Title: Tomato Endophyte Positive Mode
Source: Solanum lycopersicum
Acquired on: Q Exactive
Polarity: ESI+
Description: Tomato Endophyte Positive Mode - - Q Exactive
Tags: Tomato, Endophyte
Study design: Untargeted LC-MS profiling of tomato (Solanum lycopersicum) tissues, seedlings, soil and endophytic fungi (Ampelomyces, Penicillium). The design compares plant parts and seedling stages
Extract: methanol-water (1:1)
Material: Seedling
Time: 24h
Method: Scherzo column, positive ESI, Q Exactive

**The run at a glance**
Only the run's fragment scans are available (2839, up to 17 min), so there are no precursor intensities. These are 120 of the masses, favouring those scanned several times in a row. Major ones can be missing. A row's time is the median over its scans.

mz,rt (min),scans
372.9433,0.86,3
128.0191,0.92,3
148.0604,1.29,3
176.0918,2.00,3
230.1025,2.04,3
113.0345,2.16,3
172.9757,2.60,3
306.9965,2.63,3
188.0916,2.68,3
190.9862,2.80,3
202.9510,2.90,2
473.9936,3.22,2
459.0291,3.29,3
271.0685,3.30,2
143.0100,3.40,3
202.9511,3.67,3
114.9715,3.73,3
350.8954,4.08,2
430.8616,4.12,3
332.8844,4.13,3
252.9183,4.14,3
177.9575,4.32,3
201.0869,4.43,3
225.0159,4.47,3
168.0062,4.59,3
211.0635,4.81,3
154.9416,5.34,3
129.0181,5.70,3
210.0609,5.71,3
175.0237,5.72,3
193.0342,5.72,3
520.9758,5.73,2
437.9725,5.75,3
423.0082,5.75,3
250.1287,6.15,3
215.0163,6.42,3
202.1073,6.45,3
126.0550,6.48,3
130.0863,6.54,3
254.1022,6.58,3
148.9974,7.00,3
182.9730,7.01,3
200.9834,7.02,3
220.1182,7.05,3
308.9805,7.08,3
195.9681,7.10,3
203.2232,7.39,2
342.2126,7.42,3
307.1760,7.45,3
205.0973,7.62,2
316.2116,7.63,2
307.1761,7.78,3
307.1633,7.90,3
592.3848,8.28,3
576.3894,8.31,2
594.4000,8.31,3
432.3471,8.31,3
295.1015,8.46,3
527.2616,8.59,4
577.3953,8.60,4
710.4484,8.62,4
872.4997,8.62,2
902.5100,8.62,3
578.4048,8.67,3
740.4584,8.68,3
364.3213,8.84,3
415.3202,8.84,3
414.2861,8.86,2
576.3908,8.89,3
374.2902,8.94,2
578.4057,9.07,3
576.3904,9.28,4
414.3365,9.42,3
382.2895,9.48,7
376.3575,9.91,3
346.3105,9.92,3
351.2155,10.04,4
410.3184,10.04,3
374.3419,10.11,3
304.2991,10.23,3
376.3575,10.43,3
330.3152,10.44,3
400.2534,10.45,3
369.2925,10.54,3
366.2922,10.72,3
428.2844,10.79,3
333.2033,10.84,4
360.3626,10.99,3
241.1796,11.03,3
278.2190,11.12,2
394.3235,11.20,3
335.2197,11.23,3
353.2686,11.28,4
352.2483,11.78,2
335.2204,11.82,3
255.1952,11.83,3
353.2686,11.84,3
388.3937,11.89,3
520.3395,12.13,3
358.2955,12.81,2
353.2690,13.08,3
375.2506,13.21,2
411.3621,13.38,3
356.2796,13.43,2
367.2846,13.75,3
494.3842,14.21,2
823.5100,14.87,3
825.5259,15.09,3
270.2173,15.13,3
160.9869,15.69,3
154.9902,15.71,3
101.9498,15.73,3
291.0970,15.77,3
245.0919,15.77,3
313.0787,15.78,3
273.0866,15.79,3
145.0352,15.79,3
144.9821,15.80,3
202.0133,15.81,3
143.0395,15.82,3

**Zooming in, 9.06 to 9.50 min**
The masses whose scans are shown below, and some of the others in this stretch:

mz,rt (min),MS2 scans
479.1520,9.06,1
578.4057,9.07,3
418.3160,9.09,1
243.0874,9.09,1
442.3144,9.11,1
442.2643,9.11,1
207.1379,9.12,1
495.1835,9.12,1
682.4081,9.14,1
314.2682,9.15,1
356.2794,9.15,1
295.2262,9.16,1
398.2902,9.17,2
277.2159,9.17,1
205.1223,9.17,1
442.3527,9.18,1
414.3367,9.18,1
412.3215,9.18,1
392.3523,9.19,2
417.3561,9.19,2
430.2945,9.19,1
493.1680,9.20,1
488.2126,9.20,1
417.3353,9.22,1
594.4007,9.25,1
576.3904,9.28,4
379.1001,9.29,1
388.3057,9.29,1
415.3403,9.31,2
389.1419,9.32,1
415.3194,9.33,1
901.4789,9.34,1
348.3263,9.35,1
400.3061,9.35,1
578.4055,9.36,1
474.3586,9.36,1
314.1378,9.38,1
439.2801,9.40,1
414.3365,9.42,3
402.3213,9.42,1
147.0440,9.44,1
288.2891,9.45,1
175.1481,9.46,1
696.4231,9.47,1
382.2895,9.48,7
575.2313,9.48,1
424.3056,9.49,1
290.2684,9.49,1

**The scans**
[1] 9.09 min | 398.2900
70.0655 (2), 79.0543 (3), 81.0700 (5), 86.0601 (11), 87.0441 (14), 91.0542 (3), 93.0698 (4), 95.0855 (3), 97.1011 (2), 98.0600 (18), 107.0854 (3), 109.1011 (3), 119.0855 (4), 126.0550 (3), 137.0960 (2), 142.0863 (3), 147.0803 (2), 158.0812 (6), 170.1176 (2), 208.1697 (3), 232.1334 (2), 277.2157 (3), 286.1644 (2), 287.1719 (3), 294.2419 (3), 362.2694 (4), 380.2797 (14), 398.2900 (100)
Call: C22H40NO5+; most likely C22H39NO5 as [M+H]+. No structure assigned.
Annotated peaks: 70.0655 C4H8N+; 79.0543 C6H7+; 81.0700 C6H9+; 86.0601 C4H8NO+; 87.0441 C4H7O2+; 91.0542 C7H7+; 93.0698 C7H9+; 95.0855 C7H11+; 97.1011 C7H13+; 98.0600 C5H8NO+; 107.0854 C8H11+; 109.1011 C8H13+; 119.0855 C9H11+; 126.0550 C6H8NO2+; 137.0960 C9H13O+; 142.0863 C7H12NO2+; 147.0803 C10H11O+; 158.0812 C7H12NO3+; 170.1176 C9H16NO2+; 208.1697 C13H22NO+ loss of C9H18O4; 277.2157 C18H29O2+ loss of C4H11NO3; 286.1644 C14H24NO5+ loss of C8H16; 294.2419 C18H32NO2+ loss of C4H8O3; 362.2694 C22H36NO3+ loss of 2 H2O; 380.2797 C22H38NO4+ loss of H2O; 398.2900 C22H40NO5+ (precursor)

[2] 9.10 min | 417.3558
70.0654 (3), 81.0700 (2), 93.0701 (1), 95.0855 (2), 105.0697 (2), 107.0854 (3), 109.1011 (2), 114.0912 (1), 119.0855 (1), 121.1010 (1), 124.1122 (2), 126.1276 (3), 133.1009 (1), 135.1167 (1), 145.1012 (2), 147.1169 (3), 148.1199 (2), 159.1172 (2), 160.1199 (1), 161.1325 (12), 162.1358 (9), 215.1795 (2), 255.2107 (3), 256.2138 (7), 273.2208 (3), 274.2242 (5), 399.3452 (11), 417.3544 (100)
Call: [M+H]+ of C27H45NO2, probably Tomatidine, CC1CCC2(NC1)OC1CC3C4CCC5CC(O)CCC5(C)C4CCC3(C)C1C2C. The selected precursor is its M+1 isotope peak.

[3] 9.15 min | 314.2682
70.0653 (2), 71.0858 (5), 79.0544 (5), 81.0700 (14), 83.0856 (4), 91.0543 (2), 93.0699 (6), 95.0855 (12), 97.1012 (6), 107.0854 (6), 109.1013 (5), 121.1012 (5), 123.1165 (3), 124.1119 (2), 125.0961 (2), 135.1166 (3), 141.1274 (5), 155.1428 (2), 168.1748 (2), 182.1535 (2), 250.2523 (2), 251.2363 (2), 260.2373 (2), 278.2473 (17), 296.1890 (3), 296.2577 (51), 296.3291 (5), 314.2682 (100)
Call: The ion is C18H36NO3+.
Annotated peaks: 70.0653 C4H8N+; 71.0858 C5H11+; 79.0544 C6H7+; 81.0700 C6H9+; 83.0856 C6H11+; 93.0699 C7H9+; 95.0855 C7H11+; 97.1012 C7H13+; 107.0854 C8H11+; 109.1013 C8H13+; 121.1012 C9H13+; 123.1165 C9H15+ loss of C9H21NO3; 125.0961 C8H13O+ loss of C10H23NO2; 135.1166 C10H15+; 141.1274 C9H17O+ loss of C9H19NO2; 182.1535 C11H20NO+ loss of C7H16O2; 251.2363 C17H31O+ loss of CH5NO2; 278.2473 C18H32NO+ loss of 2 H2O; 296.2577 C18H34NO2+ loss of H2O; 314.2682 C18H36NO3+ (precursor)

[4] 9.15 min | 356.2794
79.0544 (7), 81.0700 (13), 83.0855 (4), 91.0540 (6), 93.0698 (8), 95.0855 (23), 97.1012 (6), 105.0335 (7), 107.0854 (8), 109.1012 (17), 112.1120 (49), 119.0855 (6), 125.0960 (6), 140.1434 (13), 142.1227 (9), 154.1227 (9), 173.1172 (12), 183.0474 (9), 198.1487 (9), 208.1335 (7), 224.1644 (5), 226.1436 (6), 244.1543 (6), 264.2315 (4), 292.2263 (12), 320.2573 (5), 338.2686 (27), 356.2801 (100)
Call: The ion is C20H38NO4+.
Annotated peaks: 79.0544 C6H7+; 81.0700 C6H9+; 83.0855 C6H11+; 91.0540 C7H7+; 93.0698 C7H9+; 95.0855 C7H11+; 97.1012 C7H13+; 105.0335 C7H5O+; 107.0854 C8H11+; 109.1012 C8H13+; 112.1120 C7H14N+; 119.0855 C9H11+; 125.0960 C8H13O+; 140.1434 C9H18N+; 142.1227 C8H16NO+; 154.1227 C9H16NO+; 173.1172 C9H17O3+ loss of C11H21NO; 198.1487 C11H20NO2+ loss of C9H18O2; 224.1644 C13H22NO2+ loss of C7H16O2; 226.1436 C12H20NO3+ loss of C8H18O; 244.1543 C12H22NO4+ loss of C8H16; 264.2315 C17H30NO+ loss of C3H8O3; 292.2263 C18H30NO2+; 320.2573 C20H34NO2+ loss of 2 H2O; 338.2686 C20H36NO3+ loss of H2O; 356.2801 C20H38NO4+ (precursor)

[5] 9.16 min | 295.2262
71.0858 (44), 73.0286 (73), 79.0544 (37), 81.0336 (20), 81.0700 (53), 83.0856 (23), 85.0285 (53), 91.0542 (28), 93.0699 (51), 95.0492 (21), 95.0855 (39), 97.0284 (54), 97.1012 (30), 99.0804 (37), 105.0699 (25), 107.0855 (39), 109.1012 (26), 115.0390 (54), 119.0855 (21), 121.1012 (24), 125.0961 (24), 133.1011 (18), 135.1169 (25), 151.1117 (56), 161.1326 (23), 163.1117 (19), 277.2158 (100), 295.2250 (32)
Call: [M+H]+ of C18H30O3. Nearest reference: FA 18:3;O; the fit is partial. Compound class: fatty acid.
Annotated peaks: 71.0858 C5H11+; 79.0544 C6H7+; 81.0336 C5H5O+; 81.0700 C6H9+; 83.0856 C6H11+; 91.0542 C7H7+; 93.0699 C7H9+; 95.0492 C6H7O+; 95.0855 C7H11+; 97.1012 C7H13+ loss of C11H18O3; 99.0804 C6H11O+ loss of C12H20O2; 105.0699 C8H9+ loss of C10H22O3; 107.0855 C8H11+ loss of C10H20O3; 109.1012 C8H13+ loss of C10H18O3; 119.0855 C9H11+ loss of C9H20O3; 121.1012 C9H13+ loss of C9H18O3; 125.0961 C8H13O+ loss of C10H18O2; 133.1011 C10H13+ loss of C8H18O3; 135.1169 C10H15+ loss of C8H16O3; 151.1117 C10H15O+ loss of C8H16O2; 161.1326 C12H17+ loss of C6H14O3; 163.1117 C11H15O+ loss of C7H16O2; 277.2158 C18H29O2+ loss of H2O; 295.2250 C18H31O3+ (precursor)

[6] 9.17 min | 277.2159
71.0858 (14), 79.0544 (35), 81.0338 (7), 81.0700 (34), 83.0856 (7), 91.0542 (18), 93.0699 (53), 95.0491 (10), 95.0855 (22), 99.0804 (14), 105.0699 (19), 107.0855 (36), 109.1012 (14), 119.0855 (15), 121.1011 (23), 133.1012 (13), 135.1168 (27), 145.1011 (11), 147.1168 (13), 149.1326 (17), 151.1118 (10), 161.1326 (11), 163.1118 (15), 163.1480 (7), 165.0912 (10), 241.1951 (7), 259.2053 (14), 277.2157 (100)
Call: The ion is C18H29O2+.
Annotated peaks: 71.0858 C5H11+; 79.0544 C6H7+ loss of C12H22O2; 81.0338 C5H5O+ loss of C13H24O; 81.0700 C6H9+ loss of C12H20O2; 83.0856 C6H11+ loss of C12H18O2; 91.0542 C7H7+ loss of C11H22O2; 93.0699 C7H9+ loss of C11H20O2; 95.0491 C6H7O+ loss of C12H22O; 95.0855 C7H11+ loss of C11H18O2; 99.0804 C6H11O+ loss of C12H18O; 105.0699 C8H9+ loss of C10H20O2; 107.0855 C8H11+ loss of C10H18O2; 109.1012 C8H13+ loss of C10H16O2; 119.0855 C9H11+ loss of C9H18O2; 121.1011 C9H13+ loss of C9H16O2; 133.1012 C10H13+ loss of C8H16O2; 135.1168 C10H15+ loss of C8H14O2; 145.1011 C11H13+ loss of C7H16O2; 147.1168 C11H15+ loss of C7H14O2; 149.1326 C11H17+ loss of C7H12O2; 151.1118 C10H15O+ loss of C8H14O; 161.1326 C12H17+ loss of C6H12O2; 163.1118 C11H15O+ loss of C7H14O; 163.1480 C12H19+ loss of C6H10O2; 165.0912 C10H13O2+ loss of C8H16; 241.1951 C18H25+ loss of 2 H2O; 259.2053 C18H27O+ loss of H2O; 277.2157 C18H29O2+ (precursor)

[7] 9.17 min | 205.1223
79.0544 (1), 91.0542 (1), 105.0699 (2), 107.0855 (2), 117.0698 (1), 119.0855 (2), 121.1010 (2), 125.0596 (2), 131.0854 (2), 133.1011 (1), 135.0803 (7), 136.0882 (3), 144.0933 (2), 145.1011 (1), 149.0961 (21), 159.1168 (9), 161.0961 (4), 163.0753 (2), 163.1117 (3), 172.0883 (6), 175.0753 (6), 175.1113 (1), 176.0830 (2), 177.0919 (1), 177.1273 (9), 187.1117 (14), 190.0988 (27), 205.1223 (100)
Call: The ion is C13H17O2+.
Annotated peaks: 79.0544 C6H7+ loss of C7H10O2; 91.0542 C7H7+ loss of C6H10O2; 105.0699 C8H9+ loss of C5H8O2; 107.0855 C8H11+ loss of C5H6O2; 117.0698 C9H9+ loss of C4H8O2; 119.0855 C9H11+ loss of C4H6O2; 121.1010 C9H13+ loss of C4H4O2; 125.0596 C7H9O2+ loss of C6H8; 131.0854 C10H11+ loss of C3H6O2; 133.1011 C10H13+ loss of C3H4O2; 135.0803 C9H11O+ loss of C4H6O; 136.0882 C9H12O+•; 145.1011 C11H13+ loss of C2H4O2; 149.0961 C10H13O+ loss of C3H4O; 159.1168 C12H15+ loss of CH2O2; 161.0961 C11H13O+ loss of C2H4O; 163.0753 C10H11O2+ loss of C3H6; 163.1117 C11H15O+ loss of C2H2O; 172.0883 C12H12O+•; 175.0753 C11H11O2+ loss of C2H6; 175.1113 C12H15O+ loss of CH2O; 177.0919 C11H13O2+ loss of C2H4; 177.1273 C12H17O+ loss of CO; 187.1117 C13H15O+ loss of H2O; 190.0988 C12H14O2+•; 205.1223 C13H17O2+ (precursor)

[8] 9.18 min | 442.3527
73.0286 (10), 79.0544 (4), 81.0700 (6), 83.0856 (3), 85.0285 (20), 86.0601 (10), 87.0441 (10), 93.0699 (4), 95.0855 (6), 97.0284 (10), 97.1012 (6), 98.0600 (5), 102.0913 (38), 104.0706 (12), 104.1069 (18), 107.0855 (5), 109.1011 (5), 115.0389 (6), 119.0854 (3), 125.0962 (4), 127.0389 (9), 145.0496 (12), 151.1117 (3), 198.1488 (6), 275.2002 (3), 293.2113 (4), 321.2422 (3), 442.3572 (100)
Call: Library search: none. Formula candidates: C25H48NO5+, score 0.88. If C25H48NO5+: peaks explained: 198.1488 C11H20NO2+, 151.1117 C10H15O+, 145.0496 C6H9O4+, 127.0389 C6H7O3+, 125.0962 C8H13O+, 119.0854 C9H11+, 115.0389 C5H7O3+, 109.1011 C8H13+, 107.0855 C8H11+, 104.1069 C5H14NO+, 104.0706 C4H10NO2+, 102.0913 C5H12NO+, 98.0600 C5H8NO+, 97.1012 C7H13+, 97.0284 C5H5O2+, 95.0855 C7H11+, 93.0699 C7H9+, 87.0441 C4H7O2+, 86.0601 C4H8NO+, 85.0285 C4H5O2+, 83.0856 C6H11+, 81.0700 C6H9+, 79.0544 C6H7+, 73.0286 C3H5O2+.

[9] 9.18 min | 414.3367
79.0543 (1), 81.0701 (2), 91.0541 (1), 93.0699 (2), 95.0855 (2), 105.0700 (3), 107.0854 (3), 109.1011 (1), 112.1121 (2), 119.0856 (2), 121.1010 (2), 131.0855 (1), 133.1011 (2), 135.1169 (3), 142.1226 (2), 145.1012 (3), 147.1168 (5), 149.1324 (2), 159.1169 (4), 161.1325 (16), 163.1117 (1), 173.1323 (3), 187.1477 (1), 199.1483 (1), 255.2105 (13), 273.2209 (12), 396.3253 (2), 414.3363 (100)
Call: C27H44NO2+; most likely C27H43NO2 as [M+H]+. No structure assigned. Class: Steroids and steroid derivatives.
Annotated peaks: 79.0543 C6H7+; 81.0701 C6H9+; 91.0541 C7H7+; 93.0699 C7H9+; 95.0855 C7H11+; 105.0700 C8H9+; 107.0854 C8H11+; 109.1011 C8H13+; 112.1121 C7H14N+; 119.0856 C9H11+; 121.1010 C9H13+; 131.0855 C10H11+; 133.1011 C10H13+; 135.1169 C10H15+; 142.1226 C8H16NO+; 145.1012 C11H13+; 147.1168 C11H15+; 149.1324 C11H17+; 159.1169 C12H15+; 161.1325 C12H17+; 163.1117 C11H15O+; 173.1323 C13H17+; 187.1477 C14H19+; 199.1483 C15H19+; 255.2105 C19H27+ loss of C8H17NO2; 273.2209 C19H29O+ loss of C8H15NO; 396.3253 C27H42NO+ loss of H2O; 414.3363 C27H44NO2+ (precursor)
Structure candidates for C27H43NO2 [M+H]+, most likely first: 10% CC1CNC2=C(C1)OC1CC3C4CCC5CC(O)CCC5(C)C4CCC3(C)C1C2C; 7% CC1C=CC2(NC1)OC1CC3C4CCC5CC(O)CCC5(C)C4CCC3(C)C1C2C (in silico); 4% CC1CN=C(C(C)C2CCC3C4CCC5CC(O)CCC5(C)C4CCC23C)C(=O)C1; 79% other

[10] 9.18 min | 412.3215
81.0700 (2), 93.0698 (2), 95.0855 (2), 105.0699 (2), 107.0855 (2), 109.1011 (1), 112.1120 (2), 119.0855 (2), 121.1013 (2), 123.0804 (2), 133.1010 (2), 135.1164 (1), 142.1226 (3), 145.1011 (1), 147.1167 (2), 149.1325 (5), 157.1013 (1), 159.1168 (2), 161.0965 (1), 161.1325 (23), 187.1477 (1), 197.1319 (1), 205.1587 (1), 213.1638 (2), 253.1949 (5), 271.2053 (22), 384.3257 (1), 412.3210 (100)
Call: The ion is C27H42NO2+. Class: Steroids and steroid derivatives.
Annotated peaks: 81.0700 C6H9+; 93.0698 C7H9+; 95.0855 C7H11+; 105.0699 C8H9+; 107.0855 C8H11+; 109.1011 C8H13+; 112.1120 C7H14N+; 119.0855 C9H11+; 121.1013 C9H13+; 123.0804 C8H11O+; 133.1010 C10H13+; 135.1164 C10H15+; 142.1226 C8H16NO+; 145.1011 C11H13+; 147.1167 C11H15+; 149.1325 C11H17+; 157.1013 C12H13+; 159.1168 C12H15+; 161.0965 C11H13O+; 161.1325 C12H17+; 187.1477 C14H19+; 205.1587 C14H21O+; 213.1638 C16H21+ loss of C11H21NO2; 253.1949 C19H25+ loss of C8H17NO2; 271.2053 C19H27O+ loss of C8H15NO; 384.3257 C26H42NO+ loss of CO; 412.3210 C27H42NO2+ (precursor)

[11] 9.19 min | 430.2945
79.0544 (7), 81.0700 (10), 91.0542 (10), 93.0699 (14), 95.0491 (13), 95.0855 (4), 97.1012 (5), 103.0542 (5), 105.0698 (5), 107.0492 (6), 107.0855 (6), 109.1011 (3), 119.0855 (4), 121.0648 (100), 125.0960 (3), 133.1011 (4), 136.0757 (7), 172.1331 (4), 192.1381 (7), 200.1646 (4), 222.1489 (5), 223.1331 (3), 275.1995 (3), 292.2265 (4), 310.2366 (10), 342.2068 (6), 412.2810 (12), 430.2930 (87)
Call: The ion is C26H40NO4+.
Annotated peaks: 79.0544 C6H7+; 81.0700 C6H9+; 91.0542 C7H7+; 93.0699 C7H9+; 95.0491 C6H7O+; 95.0855 C7H11+; 97.1012 C7H13+; 103.0542 C8H7+; 105.0698 C8H9+; 107.0492 C7H7O+; 107.0855 C8H11+; 119.0855 C9H11+; 121.0648 C8H9O+; 136.0757 C8H10NO+; 172.1331 C9H18NO2+; 192.1381 C12H18NO+; 222.1489 C13H20NO2+; 292.2265 C18H30NO2+ loss of C8H10O2; 310.2366 C18H32NO3+ loss of C8H8O; 342.2068 C21H28NO3+ loss of C5H12O; 430.2930 C26H40NO4+ (precursor)

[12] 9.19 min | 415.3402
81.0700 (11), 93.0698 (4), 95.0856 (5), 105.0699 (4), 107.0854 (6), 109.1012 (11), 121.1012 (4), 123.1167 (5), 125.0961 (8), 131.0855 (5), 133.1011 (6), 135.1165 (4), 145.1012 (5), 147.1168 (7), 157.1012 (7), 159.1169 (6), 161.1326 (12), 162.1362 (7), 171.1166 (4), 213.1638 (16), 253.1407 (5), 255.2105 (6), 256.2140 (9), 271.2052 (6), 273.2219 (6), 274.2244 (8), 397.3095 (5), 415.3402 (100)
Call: Tentatively Solasodine, CC1CCC2(NC1)OC1CC3C4CC=C5CC(O)CCC5(C)C4CCC3(C)C1C2C (C27H43NO2, [M+H]+). Class: Steroids and steroid derivatives. The selected precursor is its M+1 isotope peak.

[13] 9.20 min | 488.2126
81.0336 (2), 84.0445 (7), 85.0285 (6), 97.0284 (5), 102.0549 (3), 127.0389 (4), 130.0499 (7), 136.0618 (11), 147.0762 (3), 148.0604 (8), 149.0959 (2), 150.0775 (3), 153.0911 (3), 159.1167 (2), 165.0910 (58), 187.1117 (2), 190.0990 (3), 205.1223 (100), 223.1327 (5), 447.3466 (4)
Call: C22H34NO11+; most likely C22H30O11 as [M+NH4]+. No structure assigned.
Annotated peaks: 85.0285 C4H5O2+; 97.0284 C5H5O2+; 127.0389 C6H7O3+; 165.0910 C10H13O2+; 205.1223 C13H17O2+; 223.1327 C13H19O3+

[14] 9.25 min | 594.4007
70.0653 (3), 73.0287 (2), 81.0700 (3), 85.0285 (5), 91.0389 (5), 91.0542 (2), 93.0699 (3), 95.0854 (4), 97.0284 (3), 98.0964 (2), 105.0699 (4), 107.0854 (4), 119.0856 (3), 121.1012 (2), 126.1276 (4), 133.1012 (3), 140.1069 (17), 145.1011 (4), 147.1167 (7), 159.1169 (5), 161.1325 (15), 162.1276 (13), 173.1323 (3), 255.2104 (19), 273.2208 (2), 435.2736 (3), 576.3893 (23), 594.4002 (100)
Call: C33H56NO8+; most likely C33H55NO8 as [M+H]+. No structure assigned. Class: Steroids and steroid derivatives.
Annotated peaks: 70.0653 C4H8N+; 73.0287 C3H5O2+; 81.0700 C6H9+; 85.0285 C4H5O2+; 91.0389 C3H7O3+; 91.0542 C7H7+; 93.0699 C7H9+; 95.0854 C7H11+; 97.0284 C5H5O2+; 98.0964 C6H12N+; 105.0699 C8H9+; 107.0854 C8H11+; 119.0856 C9H11+; 121.1012 C9H13+; 126.1276 C8H16N+; 133.1012 C10H13+; 140.1069 C8H14NO+; 145.1011 C11H13+; 147.1167 C11H15+; 159.1169 C12H15+; 161.1325 C12H17+; 162.1276 C11H16N+; 173.1323 C13H17+; 255.2104 C19H27+; 273.2208 C19H29O+; 435.2736 C25H39O6+ loss of C8H17NO2; 576.3893 C33H54NO7+ loss of H2O; 594.4002 C33H56NO8+ (precursor)

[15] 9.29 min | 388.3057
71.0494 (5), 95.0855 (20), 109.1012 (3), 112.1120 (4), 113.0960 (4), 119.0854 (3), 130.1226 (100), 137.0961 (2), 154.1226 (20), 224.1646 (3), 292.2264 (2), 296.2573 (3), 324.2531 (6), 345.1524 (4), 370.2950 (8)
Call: C21H42NO5+; most likely C21H41NO5 as [M+H]+. No structure assigned. Class: Fatty Acyls.
Annotated peaks: 71.0494 C4H7O+; 95.0855 C7H11+; 130.1226 C7H16NO+; 154.1226 C9H16NO+; 324.2531 C19H34NO3+; 370.2950 C21H40NO4+ loss of H2O

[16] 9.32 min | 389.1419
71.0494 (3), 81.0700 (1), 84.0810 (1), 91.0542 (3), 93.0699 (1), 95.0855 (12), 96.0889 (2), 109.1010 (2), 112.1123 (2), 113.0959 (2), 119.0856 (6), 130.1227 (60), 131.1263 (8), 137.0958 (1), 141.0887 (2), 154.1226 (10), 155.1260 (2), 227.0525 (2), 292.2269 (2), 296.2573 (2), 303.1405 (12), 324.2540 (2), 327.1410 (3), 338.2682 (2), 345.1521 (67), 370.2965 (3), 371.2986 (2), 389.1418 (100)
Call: C15H26NaO10+; most likely C15H26O10 as [M+Na]+. No structure assigned. Class: Fatty Acyls.
Annotated peaks: 71.0494 C4H7O+; 91.0542 C7H7+; 95.0855 C7H11+; 119.0856 C9H11+; 303.1405 C12H24NaO7+ loss of C3H2O3; 345.1521 C14H26NaO8+ loss of CO2; 389.1418 C15H26NaO10+ (precursor)

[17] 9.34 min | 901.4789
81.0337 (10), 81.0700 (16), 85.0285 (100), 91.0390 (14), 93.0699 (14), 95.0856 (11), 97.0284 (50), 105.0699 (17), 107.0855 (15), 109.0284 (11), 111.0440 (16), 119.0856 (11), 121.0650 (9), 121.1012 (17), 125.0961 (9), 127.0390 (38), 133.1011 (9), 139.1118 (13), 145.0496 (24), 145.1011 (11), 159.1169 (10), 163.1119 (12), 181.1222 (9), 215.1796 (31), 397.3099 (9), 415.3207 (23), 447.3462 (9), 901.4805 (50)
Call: The ion is C45H73O18+. Class: Steroids and steroid derivatives.
Annotated peaks: 81.0337 C5H5O+; 81.0700 C6H9+; 85.0285 C4H5O2+; 91.0390 C3H7O3+; 93.0699 C7H9+; 95.0856 C7H11+; 97.0284 C5H5O2+; 105.0699 C8H9+; 107.0855 C8H11+; 109.0284 C6H5O2+; 111.0440 C6H7O2+; 119.0856 C9H11+; 121.0650 C8H9O+; 121.1012 C9H13+; 125.0961 C8H13O+; 127.0390 C6H7O3+; 133.1011 C10H13+; 139.1118 C9H15O+; 145.0496 C6H9O4+; 145.1011 C11H13+; 159.1169 C12H15+; 163.1119 C11H15O+; 181.1222 C11H17O2+; 215.1796 C16H23+; 397.3099 C27H41O2+; 415.3207 C27H43O3+; 447.3462 C28H47O4+; 901.4805 C45H73O18+ (precursor)

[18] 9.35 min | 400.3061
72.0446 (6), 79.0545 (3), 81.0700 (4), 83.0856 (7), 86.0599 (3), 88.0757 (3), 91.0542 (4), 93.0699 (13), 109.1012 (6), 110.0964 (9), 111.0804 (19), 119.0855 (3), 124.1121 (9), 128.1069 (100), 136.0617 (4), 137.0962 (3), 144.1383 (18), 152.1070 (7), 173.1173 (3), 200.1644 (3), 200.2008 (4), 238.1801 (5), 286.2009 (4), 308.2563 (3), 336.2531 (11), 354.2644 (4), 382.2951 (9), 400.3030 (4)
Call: Best ion formula, uncertain: C22H42NO5+.
Annotated peaks: 72.0446 C3H6NO+; 83.0856 C6H11+; 91.0542 C7H7+; 93.0699 C7H9+; 109.1012 C8H13+; 110.0964 C7H12N+; 111.0804 C7H11O+; 124.1121 C8H14N+; 128.1069 C7H14NO+; 144.1383 C8H18NO+; 152.1070 C9H14NO+; 238.1801 C14H24NO2+ loss of C8H18O3; 336.2531 C20H34NO3+; 382.2951 C22H40NO4+ loss of H2O; 400.3030 C22H42NO5+ (precursor)

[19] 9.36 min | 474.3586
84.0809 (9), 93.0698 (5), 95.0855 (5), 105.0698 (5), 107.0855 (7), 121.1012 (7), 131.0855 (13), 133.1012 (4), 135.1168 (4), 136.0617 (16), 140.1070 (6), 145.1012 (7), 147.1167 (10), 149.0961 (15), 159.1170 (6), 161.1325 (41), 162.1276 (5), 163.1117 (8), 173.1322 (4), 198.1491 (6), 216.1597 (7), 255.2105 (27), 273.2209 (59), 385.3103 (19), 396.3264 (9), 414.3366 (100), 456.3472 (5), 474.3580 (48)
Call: The ion is C29H48NO4+. Class: Steroids and steroid derivatives.
Annotated peaks: 84.0809 C5H10N+; 93.0698 C7H9+; 95.0855 C7H11+; 105.0698 C8H9+; 107.0855 C8H11+; 121.1012 C9H13+; 131.0855 C10H11+; 133.1012 C10H13+; 135.1168 C10H15+; 140.1070 C8H14NO+; 145.1012 C11H13+; 147.1167 C11H15+; 149.0961 C10H13O+; 159.1170 C12H15+; 161.1325 C12H17+; 162.1276 C11H16N+; 163.1117 C11H15O+; 173.1322 C13H17+; 198.1491 C11H20NO2+; 216.1597 C11H22NO3+; 255.2105 C19H27+; 273.2209 C19H29O+; 385.3103 C26H41O2+ loss of C3H7NO2; 396.3264 C27H42NO+ loss of C2H6O3; 414.3366 C27H44NO2+ loss of C2H4O2; 456.3472 C29H46NO3+ loss of H2O; 474.3580 C29H48NO4+ (precursor)

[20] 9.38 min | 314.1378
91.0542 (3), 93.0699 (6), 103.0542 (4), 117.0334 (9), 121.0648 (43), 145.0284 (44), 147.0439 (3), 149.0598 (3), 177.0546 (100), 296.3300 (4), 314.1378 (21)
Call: [M+H]+, C18H19NO4, COc1cc(C=CC(=O)NCCc2ccc(O)cc2)ccc1O, feruloyltyramine [level 2]. Class: Phenols.
Annotated peaks: 91.0542 C7H7+ benzyl/tropylium; 93.0699 C7H9+; 103.0542 C8H7+; 117.0334 C8H5O+ loss of C10H15NO3; 121.0648 C8H9O+ (piece *CCc1ccc(O)cc1); 145.0284 C9H5O2+ loss of C9H15NO2; 147.0439 C9H7O2+ coumaroyl acylium; 149.0598 C9H9O2+ (piece *C=Cc1ccc(O)c(OC)c1); 177.0546 C10H9O3+ feruloyl acylium; 314.1378 C18H20NO4+ (precursor)

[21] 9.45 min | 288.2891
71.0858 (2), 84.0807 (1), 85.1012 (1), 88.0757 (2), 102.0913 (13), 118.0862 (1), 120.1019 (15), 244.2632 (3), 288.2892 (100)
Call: C17H38NO2+; most likely C17H38NO2 as [M]+. No structure assigned. Class: Organonitrogen compounds.
Annotated peaks: 71.0858 C5H11+; 84.0807 C5H10N+; 88.0757 C4H10NO+; 102.0913 C5H12NO+ loss of C12H26O; 120.1019 C5H14NO2+ loss of C12H24; 244.2632 C15H34NO+ loss of C2H4O; 288.2892 C17H38NO2+ (precursor)
Structure candidates for C17H38NO2 [M]+, most likely first: 24% dodecyl-bis(2-hydroxyethyl)-methylazanium, CCCCCCCCCCCC[N+](C)(CCO)CCO; 16% 2,3-dihydroxypropyl-dodecyl-dimethylazanium, CCCCCCCCCCCC[N+](C)(C)CC(O)CO; 60% other

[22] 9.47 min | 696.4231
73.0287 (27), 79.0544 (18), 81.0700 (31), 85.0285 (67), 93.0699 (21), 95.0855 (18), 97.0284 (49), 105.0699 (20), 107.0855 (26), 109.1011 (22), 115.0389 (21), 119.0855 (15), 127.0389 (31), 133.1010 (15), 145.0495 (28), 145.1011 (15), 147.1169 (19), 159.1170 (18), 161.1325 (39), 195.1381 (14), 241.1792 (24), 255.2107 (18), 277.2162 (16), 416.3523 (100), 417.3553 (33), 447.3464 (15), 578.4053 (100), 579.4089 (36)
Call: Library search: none. No formula scored well. Low-mass fragments fit 161.1325 C12H17+, 159.1170 C12H15+, 147.1169 C11H15+, 145.1011 C11H13+, 133.1010 C10H13+, 127.0389 C6H7O3+, 119.0855 C9H11+, 115.0389 C5H7O3+, 109.1011 C8H13+, 107.0855 C8H11+, 105.0699 C8H9+, 97.0284 C5H5O2+, 95.0855 C7H11+, 93.0699 C7H9+, 85.0285 C4H5O2+, 81.0700 C6H9+, 79.0544 C6H7+, 73.0287 C3H5O2+.

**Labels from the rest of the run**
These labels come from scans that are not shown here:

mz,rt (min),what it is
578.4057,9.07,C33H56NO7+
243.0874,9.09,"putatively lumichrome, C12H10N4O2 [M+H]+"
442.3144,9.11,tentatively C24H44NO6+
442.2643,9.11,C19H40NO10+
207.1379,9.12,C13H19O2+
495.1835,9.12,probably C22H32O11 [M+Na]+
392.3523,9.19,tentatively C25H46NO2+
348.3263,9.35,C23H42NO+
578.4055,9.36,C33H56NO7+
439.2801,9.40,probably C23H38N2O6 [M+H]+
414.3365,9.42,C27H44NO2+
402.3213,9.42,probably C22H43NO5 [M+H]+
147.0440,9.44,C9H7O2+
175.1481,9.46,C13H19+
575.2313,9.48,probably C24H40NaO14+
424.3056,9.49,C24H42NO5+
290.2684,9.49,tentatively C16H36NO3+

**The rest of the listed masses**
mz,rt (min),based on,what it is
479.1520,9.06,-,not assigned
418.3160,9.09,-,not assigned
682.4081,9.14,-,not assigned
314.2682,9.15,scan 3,C18H36NO3+
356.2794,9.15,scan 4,C20H38NO4+
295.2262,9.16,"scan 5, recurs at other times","tentatively FA 18:3;O or an isomer, C18H30O3 [M+H]+ (perhaps background, or a peak's tail)"
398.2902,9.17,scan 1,probably C22H39NO5 [M+H]+
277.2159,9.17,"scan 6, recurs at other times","C18H29O2+ (perhaps background, or a peak's tail)"
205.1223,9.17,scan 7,C13H17O2+
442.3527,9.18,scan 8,not assigned
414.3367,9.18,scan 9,probably C27H43NO2 [M+H]+
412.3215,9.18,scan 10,C27H42NO2+
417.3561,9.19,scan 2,perhaps an isotope peak of C27H46NO2+
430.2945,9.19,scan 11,C26H40NO4+
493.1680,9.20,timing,probably [M+Na]+ of the molecule that gives 488.2126 (C22H30O11)
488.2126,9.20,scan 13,probably C22H30O11 [M+NH4]+
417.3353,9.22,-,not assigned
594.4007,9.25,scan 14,probably C33H55NO8 [M+H]+
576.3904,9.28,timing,probably [M+H-H2O]+ of the molecule that gives 594.4007 (C33H55NO8)
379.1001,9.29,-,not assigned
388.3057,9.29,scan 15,probably C21H41NO5 [M+H]+
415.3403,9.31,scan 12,perhaps an isotope peak of C27H44NO2+
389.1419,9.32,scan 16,probably C15H26O10 [M+Na]+
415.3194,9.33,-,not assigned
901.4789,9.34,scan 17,C45H73O18+
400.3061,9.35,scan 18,tentatively C22H42NO5+
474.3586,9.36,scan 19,C29H48NO4+
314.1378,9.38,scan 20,"putatively feruloyltyramine, C18H19NO4 [M+H]+"
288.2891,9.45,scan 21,probably C17H38NO2 [M]+
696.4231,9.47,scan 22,not assigned
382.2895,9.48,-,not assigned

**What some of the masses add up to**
- At 9.20 min, 2 masses probably come from one molecule, C22H30O11: 488.2126 [M+NH4]+ and 493.1680 [M+Na]+.
- At 9.25 min, 2 masses probably come from one molecule, C33H55NO8: 594.4007 [M+H]+ and 576.3904 [M+H-H2O]+.